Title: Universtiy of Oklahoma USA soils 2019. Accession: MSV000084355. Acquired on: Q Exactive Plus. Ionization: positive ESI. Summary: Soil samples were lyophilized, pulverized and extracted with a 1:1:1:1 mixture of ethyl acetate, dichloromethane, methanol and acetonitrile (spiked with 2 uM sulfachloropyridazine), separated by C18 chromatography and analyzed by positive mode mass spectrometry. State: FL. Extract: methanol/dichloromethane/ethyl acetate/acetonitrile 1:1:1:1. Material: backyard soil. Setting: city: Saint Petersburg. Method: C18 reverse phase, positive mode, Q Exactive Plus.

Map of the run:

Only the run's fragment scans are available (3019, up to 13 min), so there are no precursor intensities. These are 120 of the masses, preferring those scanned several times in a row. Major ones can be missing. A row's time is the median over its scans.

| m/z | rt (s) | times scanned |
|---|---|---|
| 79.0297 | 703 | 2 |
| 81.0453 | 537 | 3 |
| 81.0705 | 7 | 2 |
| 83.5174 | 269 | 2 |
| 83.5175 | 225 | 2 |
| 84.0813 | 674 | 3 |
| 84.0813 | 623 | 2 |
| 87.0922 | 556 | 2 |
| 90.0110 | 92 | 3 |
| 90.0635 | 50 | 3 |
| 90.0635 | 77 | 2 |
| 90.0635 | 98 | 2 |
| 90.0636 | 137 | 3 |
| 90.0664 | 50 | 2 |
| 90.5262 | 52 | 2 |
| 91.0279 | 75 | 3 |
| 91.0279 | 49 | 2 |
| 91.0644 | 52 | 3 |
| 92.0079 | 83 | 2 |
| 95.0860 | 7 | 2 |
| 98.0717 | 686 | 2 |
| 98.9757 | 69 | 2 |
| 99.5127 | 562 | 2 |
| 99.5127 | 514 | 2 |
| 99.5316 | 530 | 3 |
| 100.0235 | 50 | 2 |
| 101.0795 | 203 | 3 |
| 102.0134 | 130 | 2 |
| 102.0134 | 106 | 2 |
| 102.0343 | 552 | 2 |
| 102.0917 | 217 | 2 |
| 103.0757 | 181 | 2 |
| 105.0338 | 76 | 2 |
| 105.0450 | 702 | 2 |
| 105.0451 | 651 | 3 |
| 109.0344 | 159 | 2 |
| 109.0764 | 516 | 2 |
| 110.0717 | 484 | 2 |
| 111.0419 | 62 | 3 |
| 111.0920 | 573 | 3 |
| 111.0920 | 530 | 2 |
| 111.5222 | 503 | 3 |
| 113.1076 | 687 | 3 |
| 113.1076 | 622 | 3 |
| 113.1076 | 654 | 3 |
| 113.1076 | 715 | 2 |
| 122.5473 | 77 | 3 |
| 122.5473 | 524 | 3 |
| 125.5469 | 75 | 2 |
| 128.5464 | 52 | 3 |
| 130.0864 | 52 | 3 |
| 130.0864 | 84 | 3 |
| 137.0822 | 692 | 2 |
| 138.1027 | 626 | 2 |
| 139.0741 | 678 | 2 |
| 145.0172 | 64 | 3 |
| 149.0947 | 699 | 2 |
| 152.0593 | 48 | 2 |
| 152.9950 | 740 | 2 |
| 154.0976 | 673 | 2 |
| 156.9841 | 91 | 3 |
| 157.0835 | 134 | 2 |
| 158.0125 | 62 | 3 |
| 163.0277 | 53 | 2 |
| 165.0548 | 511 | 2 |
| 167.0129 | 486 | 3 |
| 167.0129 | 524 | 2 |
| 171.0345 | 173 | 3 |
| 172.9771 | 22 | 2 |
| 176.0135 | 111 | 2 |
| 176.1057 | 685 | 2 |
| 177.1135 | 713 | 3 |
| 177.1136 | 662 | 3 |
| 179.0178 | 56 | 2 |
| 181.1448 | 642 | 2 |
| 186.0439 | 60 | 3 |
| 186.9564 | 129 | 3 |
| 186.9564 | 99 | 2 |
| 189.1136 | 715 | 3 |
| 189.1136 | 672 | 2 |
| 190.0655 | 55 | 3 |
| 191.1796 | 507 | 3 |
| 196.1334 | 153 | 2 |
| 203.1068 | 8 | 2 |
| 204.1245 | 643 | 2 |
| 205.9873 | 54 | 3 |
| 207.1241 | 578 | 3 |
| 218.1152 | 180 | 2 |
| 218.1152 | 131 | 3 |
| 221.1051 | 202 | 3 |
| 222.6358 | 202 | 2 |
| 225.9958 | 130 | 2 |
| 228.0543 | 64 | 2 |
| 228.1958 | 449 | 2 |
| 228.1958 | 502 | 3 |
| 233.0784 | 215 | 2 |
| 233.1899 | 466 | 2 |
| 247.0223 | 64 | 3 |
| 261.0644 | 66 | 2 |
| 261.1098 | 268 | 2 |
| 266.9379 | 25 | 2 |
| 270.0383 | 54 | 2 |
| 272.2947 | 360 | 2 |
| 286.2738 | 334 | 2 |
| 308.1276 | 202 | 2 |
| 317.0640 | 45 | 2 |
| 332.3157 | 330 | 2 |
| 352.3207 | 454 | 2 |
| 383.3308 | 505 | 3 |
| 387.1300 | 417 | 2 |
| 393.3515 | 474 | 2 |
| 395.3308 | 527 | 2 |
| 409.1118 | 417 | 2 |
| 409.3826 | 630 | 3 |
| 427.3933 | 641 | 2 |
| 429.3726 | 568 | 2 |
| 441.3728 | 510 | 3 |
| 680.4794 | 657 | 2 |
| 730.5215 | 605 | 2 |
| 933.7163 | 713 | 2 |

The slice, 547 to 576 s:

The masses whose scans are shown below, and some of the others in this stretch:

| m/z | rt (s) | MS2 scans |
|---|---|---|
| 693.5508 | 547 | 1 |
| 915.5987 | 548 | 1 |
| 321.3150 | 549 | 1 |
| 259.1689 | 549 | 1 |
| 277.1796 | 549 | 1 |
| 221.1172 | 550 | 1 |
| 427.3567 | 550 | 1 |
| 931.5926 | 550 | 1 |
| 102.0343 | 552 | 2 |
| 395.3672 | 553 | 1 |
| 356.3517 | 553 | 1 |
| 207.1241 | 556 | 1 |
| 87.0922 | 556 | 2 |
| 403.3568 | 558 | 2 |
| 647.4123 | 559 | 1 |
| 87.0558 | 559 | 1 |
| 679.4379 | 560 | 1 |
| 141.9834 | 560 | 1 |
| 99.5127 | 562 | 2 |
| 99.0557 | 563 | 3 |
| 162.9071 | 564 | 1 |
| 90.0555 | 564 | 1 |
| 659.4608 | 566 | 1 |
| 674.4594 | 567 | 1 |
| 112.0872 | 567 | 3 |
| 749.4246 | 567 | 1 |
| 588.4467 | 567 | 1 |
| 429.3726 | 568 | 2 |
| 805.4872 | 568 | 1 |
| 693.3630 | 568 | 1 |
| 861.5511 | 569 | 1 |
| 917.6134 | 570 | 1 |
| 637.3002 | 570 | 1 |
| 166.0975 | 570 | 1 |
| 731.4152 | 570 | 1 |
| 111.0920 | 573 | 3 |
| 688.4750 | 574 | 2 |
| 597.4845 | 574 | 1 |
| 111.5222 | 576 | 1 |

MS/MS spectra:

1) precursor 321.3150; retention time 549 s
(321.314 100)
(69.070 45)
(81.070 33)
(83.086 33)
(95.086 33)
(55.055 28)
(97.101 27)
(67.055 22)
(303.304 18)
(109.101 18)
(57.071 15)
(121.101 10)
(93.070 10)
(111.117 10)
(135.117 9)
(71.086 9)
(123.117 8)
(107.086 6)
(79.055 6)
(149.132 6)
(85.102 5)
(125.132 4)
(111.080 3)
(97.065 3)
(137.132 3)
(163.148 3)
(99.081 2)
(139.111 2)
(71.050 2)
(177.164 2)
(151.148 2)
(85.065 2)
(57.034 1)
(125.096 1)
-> Composition C22H41O+; not identified further. Estimated probability 1.00. Likely class: Fatty Acyls.
Peak formulas, by exact mass: m/z 55.055 C4H7+ | m/z 57.071 C4H9+ | m/z 67.055 C5H7+ | m/z 69.070 C5H9+ | m/z 71.086 C5H11+ | m/z 79.055 C6H7+ | m/z 81.070 C6H9+ | m/z 83.086 C6H11+ | m/z 85.102 C6H13+ | m/z 93.070 C7H9+ | m/z 95.086 C7H11+ | m/z 97.065 C6H9O+ | m/z 97.101 C7H13+ | m/z 99.081 C6H11O+ | m/z 107.086 C8H11+ | m/z 109.101 C8H13+ | m/z 111.080 C7H11O+ | m/z 111.117 C8H15+ | m/z 121.101 C9H13+ | m/z 123.117 C9H15+ | m/z 125.132 C9H17+ | m/z 135.117 C10H15+ | m/z 137.132 C10H17+ | m/z 149.132 C11H17+ | m/z 163.148 C12H19+ | m/z 303.304 C22H39+ | m/z 321.314 C22H41O+ precursor

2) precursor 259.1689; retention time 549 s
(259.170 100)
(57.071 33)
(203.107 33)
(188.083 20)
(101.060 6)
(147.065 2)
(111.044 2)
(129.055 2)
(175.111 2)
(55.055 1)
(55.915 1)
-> Composition C17H23O2+; not identified further. Estimated probability 0.99.
Peak formulas, by exact mass: m/z 55.055 C4H7+ | m/z 57.071 C4H9+ | m/z 101.060 C5H9O2+ | m/z 111.044 C6H7O2+ | m/z 175.111 C12H15O+ | m/z 188.083 C12H12O2+• | m/z 203.107 C13H15O2+ | m/z 259.170 C17H23O2+ precursor

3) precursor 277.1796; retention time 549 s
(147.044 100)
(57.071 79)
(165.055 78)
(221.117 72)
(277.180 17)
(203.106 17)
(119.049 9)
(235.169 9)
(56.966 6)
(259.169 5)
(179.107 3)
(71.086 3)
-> Composition C17H25O3+; not identified further. Estimated probability 1.00. Likely class: Cinnamic acids and derivatives.
Peak formulas, by exact mass: m/z 57.071 C4H9+ | m/z 119.049 C8H7O+ | m/z 147.044 C9H7O2+ | m/z 165.055 C9H9O3+ | m/z 203.106 C13H15O2+ | m/z 221.117 C13H17O3+ | m/z 259.169 C17H23O2+ | m/z 277.180 C17H25O3+ precursor

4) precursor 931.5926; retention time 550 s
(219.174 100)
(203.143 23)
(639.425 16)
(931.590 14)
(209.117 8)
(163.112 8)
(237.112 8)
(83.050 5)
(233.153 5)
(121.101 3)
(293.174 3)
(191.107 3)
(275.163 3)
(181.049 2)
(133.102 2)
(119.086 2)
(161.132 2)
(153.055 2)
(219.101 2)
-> Small ions: 163.112 C11H15O+, 83.050 C5H7O+.

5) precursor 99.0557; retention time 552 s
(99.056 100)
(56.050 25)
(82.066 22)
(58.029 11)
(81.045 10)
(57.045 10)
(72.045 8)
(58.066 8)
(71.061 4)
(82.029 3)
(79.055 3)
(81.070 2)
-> Composition C4H7N2O+; not identified further. Estimated probability 1.00.
Peak formulas, by exact mass: m/z 56.050 C3H6N+ | m/z 57.045 C2H5N2+ | m/z 58.029 C2H4NO+ | m/z 71.061 C3H7N2+ | m/z 72.045 C3H6NO+ | m/z 81.045 C4H5N2+ | m/z 82.029 C4H4NO+ | m/z 99.056 C4H7N2O+ precursor

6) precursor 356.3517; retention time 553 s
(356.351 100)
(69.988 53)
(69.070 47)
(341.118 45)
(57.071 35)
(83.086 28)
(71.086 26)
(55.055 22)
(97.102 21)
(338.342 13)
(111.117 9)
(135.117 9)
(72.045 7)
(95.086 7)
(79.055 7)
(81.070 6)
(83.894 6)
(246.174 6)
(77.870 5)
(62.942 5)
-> Tentative composition C22H46NO2+. Estimated probability 0.70.
Peak formulas, by exact mass: m/z 55.055 C4H7+ | m/z 57.071 C4H9+ | m/z 69.070 C5H9+ | m/z 71.086 C5H11+ | m/z 72.045 C3H6NO+ | m/z 79.055 C6H7+ | m/z 81.070 C6H9+ | m/z 83.086 C6H11+ | m/z 95.086 C7H11+ | m/z 97.102 C7H13+ | m/z 111.117 C8H15+ | m/z 135.117 C10H15+ | m/z 338.342 C22H44NO+ | m/z 356.351 C22H46NO2+ precursor
Ranked candidates for C22H42O2 [M+NH4]+: Phytyl acetate, CC(=O)OCC=C(C)CCCC(C)CCCC(C)CCCC(C)C (22%) | something else (78%)

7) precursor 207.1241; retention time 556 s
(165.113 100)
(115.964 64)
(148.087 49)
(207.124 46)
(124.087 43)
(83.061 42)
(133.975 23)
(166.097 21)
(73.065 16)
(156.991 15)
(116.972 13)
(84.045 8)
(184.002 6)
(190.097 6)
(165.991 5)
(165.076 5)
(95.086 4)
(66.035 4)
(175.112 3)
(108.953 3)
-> Composition C10H15N4O+; not identified further. Estimated probability 0.95.
Peak formulas, by exact mass: m/z 73.065 C4H9O+ | m/z 83.061 C4H7N2+ | m/z 84.045 C4H6NO+ | m/z 95.086 C7H11+ | m/z 124.087 C6H10N3+ | m/z 148.087 C8H10N3+ | m/z 165.113 C8H13N4+ | m/z 166.097 C8H12N3O+ | m/z 190.097 C10H12N3O+ | m/z 207.124 C10H15N4O+ precursor

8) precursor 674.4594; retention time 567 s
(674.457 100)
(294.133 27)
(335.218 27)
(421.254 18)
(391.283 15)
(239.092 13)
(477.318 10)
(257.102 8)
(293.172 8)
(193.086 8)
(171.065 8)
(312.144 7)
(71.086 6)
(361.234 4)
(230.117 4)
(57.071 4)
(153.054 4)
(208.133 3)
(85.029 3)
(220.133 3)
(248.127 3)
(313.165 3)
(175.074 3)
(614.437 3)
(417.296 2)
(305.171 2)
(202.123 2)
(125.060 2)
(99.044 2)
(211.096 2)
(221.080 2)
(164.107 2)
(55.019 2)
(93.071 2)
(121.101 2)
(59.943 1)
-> Small ions: 121.101 C9H13+, 99.044 C5H7O2+, 93.071 C7H9+, 85.029 C4H5O2+, 71.086 C5H11+, 57.071 C4H9+, 55.019 C3H3O+.

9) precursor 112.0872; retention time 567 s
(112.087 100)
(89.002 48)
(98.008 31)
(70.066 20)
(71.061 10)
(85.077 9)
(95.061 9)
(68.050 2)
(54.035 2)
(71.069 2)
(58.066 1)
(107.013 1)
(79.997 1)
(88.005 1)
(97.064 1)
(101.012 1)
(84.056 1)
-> C5H10N3+; most likely C5H9N3 as [M+H]+. No structure assigned.

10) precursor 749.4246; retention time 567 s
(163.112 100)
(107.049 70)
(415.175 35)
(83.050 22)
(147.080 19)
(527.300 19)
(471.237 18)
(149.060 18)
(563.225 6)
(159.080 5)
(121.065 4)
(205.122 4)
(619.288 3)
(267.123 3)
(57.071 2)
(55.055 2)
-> Candidate ion formulas, none certain: C37H66O13P+, score 0.48. Small ions: 107.049 C7H7O+, 83.050 C5H7O+.

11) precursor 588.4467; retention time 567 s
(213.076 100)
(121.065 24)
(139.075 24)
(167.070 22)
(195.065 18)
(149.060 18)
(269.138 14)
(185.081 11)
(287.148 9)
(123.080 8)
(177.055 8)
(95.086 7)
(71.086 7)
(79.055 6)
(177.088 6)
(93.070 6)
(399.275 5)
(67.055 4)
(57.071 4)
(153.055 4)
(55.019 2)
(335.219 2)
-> C32H62NO8+; most likely C32H58O8 as [M+NH4]+. No structure assigned. Estimated probability 0.86. Likely class: Carboxylic acids and derivatives.
Peak formulas, by exact mass: m/z 57.071 C4H9+ | m/z 67.055 C5H7+ | m/z 71.086 C5H11+ | m/z 79.055 C6H7+ | m/z 93.070 C7H9+ | m/z 95.086 C7H11+ | m/z 121.065 C8H9O+ | m/z 123.080 C8H11O+ | m/z 139.075 C8H11O2+ | m/z 149.060 C9H9O2+ | m/z 153.055 C8H9O3+ | m/z 167.070 C9H11O3+ | m/z 177.055 C10H9O3+ | m/z 185.081 C9H13O4+ | m/z 195.065 C10H11O4+ | m/z 213.076 C10H13O5+ | m/z 269.138 C14H21O5+ | m/z 287.148 C14H23O6+ | m/z 399.275 C22H39O6+
Ranked candidates for C32H58O8 [M+NH4]+: tris(2-ethylhexyl) 2-acetyloxypropane-1,2,3-tricarboxylate, CCCCC(CC)COC(=O)CC(CC(=O)OCC(CC)CCCC)(OC(C)=O)C(=O)OCC(CC)CCCC (27%) | something else (73%)

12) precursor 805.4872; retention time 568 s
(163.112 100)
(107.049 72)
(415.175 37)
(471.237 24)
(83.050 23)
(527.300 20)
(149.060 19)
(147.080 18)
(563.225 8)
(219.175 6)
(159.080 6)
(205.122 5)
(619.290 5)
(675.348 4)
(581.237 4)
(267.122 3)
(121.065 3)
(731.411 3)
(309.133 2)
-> Small ions: 107.049 C7H7O+, 83.050 C5H7O+.

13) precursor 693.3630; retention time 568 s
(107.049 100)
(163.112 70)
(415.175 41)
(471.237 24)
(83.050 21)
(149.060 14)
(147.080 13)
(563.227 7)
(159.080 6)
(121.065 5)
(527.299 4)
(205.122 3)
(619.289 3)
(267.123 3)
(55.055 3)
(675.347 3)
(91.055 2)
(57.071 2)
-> Candidate ion formulas, none certain: C40H53O10+, score 0.66. The first would be C40H52O10 as [M+H]+. Assuming C40H53O10+: peaks explained: 563.227 C32H35O9+, 471.237 C27H35O7+, 415.175 C23H27O7+, 163.112 C11H15O+, 159.080 C11H11O+, 149.060 C9H9O2+, 147.080 C10H11O+, 121.065 C8H9O+, 107.049 C7H7O+, 83.050 C5H7O+.

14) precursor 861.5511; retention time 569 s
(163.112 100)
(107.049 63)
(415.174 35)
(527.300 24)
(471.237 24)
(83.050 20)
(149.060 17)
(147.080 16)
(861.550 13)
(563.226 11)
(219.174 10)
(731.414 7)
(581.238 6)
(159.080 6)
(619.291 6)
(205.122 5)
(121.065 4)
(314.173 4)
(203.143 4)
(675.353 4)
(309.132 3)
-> Small ions: 107.049 C7H7O+, 83.050 C5H7O+.

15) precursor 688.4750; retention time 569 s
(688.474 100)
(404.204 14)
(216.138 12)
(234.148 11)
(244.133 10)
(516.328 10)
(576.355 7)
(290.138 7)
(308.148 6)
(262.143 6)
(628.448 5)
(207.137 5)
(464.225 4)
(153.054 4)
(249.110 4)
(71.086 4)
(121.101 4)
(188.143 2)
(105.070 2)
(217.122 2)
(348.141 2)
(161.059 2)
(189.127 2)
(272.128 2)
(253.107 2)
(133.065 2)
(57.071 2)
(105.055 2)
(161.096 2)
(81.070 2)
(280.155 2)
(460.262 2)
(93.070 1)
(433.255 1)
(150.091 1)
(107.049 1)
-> Tentative composition C38H67NNaO8+. This ion alone may not settle the call. Estimated probability 0.54.
Peak formulas, by exact mass: m/z 57.071 C4H9+ | m/z 71.086 C5H11+ | m/z 81.070 C6H9+ | m/z 93.070 C7H9+ | m/z 105.055 C4H9O3+ | m/z 105.070 C8H9+ | m/z 107.049 C7H7O+ | m/z 121.101 C9H13+ | m/z 133.065 C9H9O+ | m/z 150.091 C9H12NO+ | m/z 153.054 C8H9O3+ | m/z 161.059 C10H9O2+ | m/z 161.096 C11H13O+ | m/z 188.143 C13H18N+ | m/z 189.127 C13H17O+ | m/z 216.138 C14H18NO+ | m/z 217.122 C14H17O2+ | m/z 234.148 C14H20NO2+ | m/z 244.133 C15H18NO2+ | m/z 249.110 C12H18NaO4+ | m/z 253.107 C13H17O5+ | m/z 262.143 C13H21NNaO3+ | m/z 272.128 C16H18NO3+ | m/z 280.155 C15H22NO4+ | m/z 290.138 C14H21NNaO4+ | m/z 308.148 C14H23NNaO5+ | m/z 348.141 C16H23NNaO6+ | m/z 404.204 C20H31NNaO6+ | m/z 433.255 C23H38NaO6+ | m/z 464.225 C22H35NNaO8+ | m/z 516.328 C28H47NNaO6+ | m/z 688.474 C38H67NNaO8+ precursor

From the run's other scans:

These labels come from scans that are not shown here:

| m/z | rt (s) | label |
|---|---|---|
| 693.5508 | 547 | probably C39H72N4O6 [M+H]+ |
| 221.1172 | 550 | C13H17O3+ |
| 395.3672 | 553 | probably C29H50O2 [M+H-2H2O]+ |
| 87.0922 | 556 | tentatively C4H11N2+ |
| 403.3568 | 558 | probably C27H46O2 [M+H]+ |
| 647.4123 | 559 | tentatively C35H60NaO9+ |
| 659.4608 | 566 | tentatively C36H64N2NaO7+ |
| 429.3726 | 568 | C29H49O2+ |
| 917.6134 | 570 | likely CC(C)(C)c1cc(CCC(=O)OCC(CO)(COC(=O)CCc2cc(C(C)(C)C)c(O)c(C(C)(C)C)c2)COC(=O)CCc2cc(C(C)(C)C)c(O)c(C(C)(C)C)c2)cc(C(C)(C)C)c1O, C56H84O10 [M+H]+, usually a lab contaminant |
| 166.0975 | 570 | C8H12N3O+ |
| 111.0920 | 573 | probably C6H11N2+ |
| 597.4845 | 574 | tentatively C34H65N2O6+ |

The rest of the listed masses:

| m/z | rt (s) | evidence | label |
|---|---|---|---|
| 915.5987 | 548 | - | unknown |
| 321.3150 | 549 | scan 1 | C22H41O+ |
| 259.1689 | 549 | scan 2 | C17H23O2+ |
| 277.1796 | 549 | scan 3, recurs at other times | C17H25O3+ (perhaps background, or a peak's tail) |
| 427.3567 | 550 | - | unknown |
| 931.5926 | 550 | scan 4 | unknown |
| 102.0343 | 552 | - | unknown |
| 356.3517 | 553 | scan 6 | tentatively C22H46NO2+ |
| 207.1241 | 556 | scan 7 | C10H15N4O+ |
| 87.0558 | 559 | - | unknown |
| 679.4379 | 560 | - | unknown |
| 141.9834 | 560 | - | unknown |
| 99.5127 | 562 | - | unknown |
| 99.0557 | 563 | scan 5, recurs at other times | C4H7N2O+ (perhaps background, or a peak's tail) |
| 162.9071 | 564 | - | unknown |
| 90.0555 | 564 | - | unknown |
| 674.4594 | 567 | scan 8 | unknown |
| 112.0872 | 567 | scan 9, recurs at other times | probably C5H9N3 [M+H]+ (perhaps background, or a peak's tail) |
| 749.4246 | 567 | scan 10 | unknown |
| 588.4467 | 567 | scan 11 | probably C32H58O8 [M+NH4]+ |
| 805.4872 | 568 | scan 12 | unknown |
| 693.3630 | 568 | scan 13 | unknown |
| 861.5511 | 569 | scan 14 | unknown |
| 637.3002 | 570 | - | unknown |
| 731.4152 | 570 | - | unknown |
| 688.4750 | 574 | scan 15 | tentatively C38H67NNaO8+ |
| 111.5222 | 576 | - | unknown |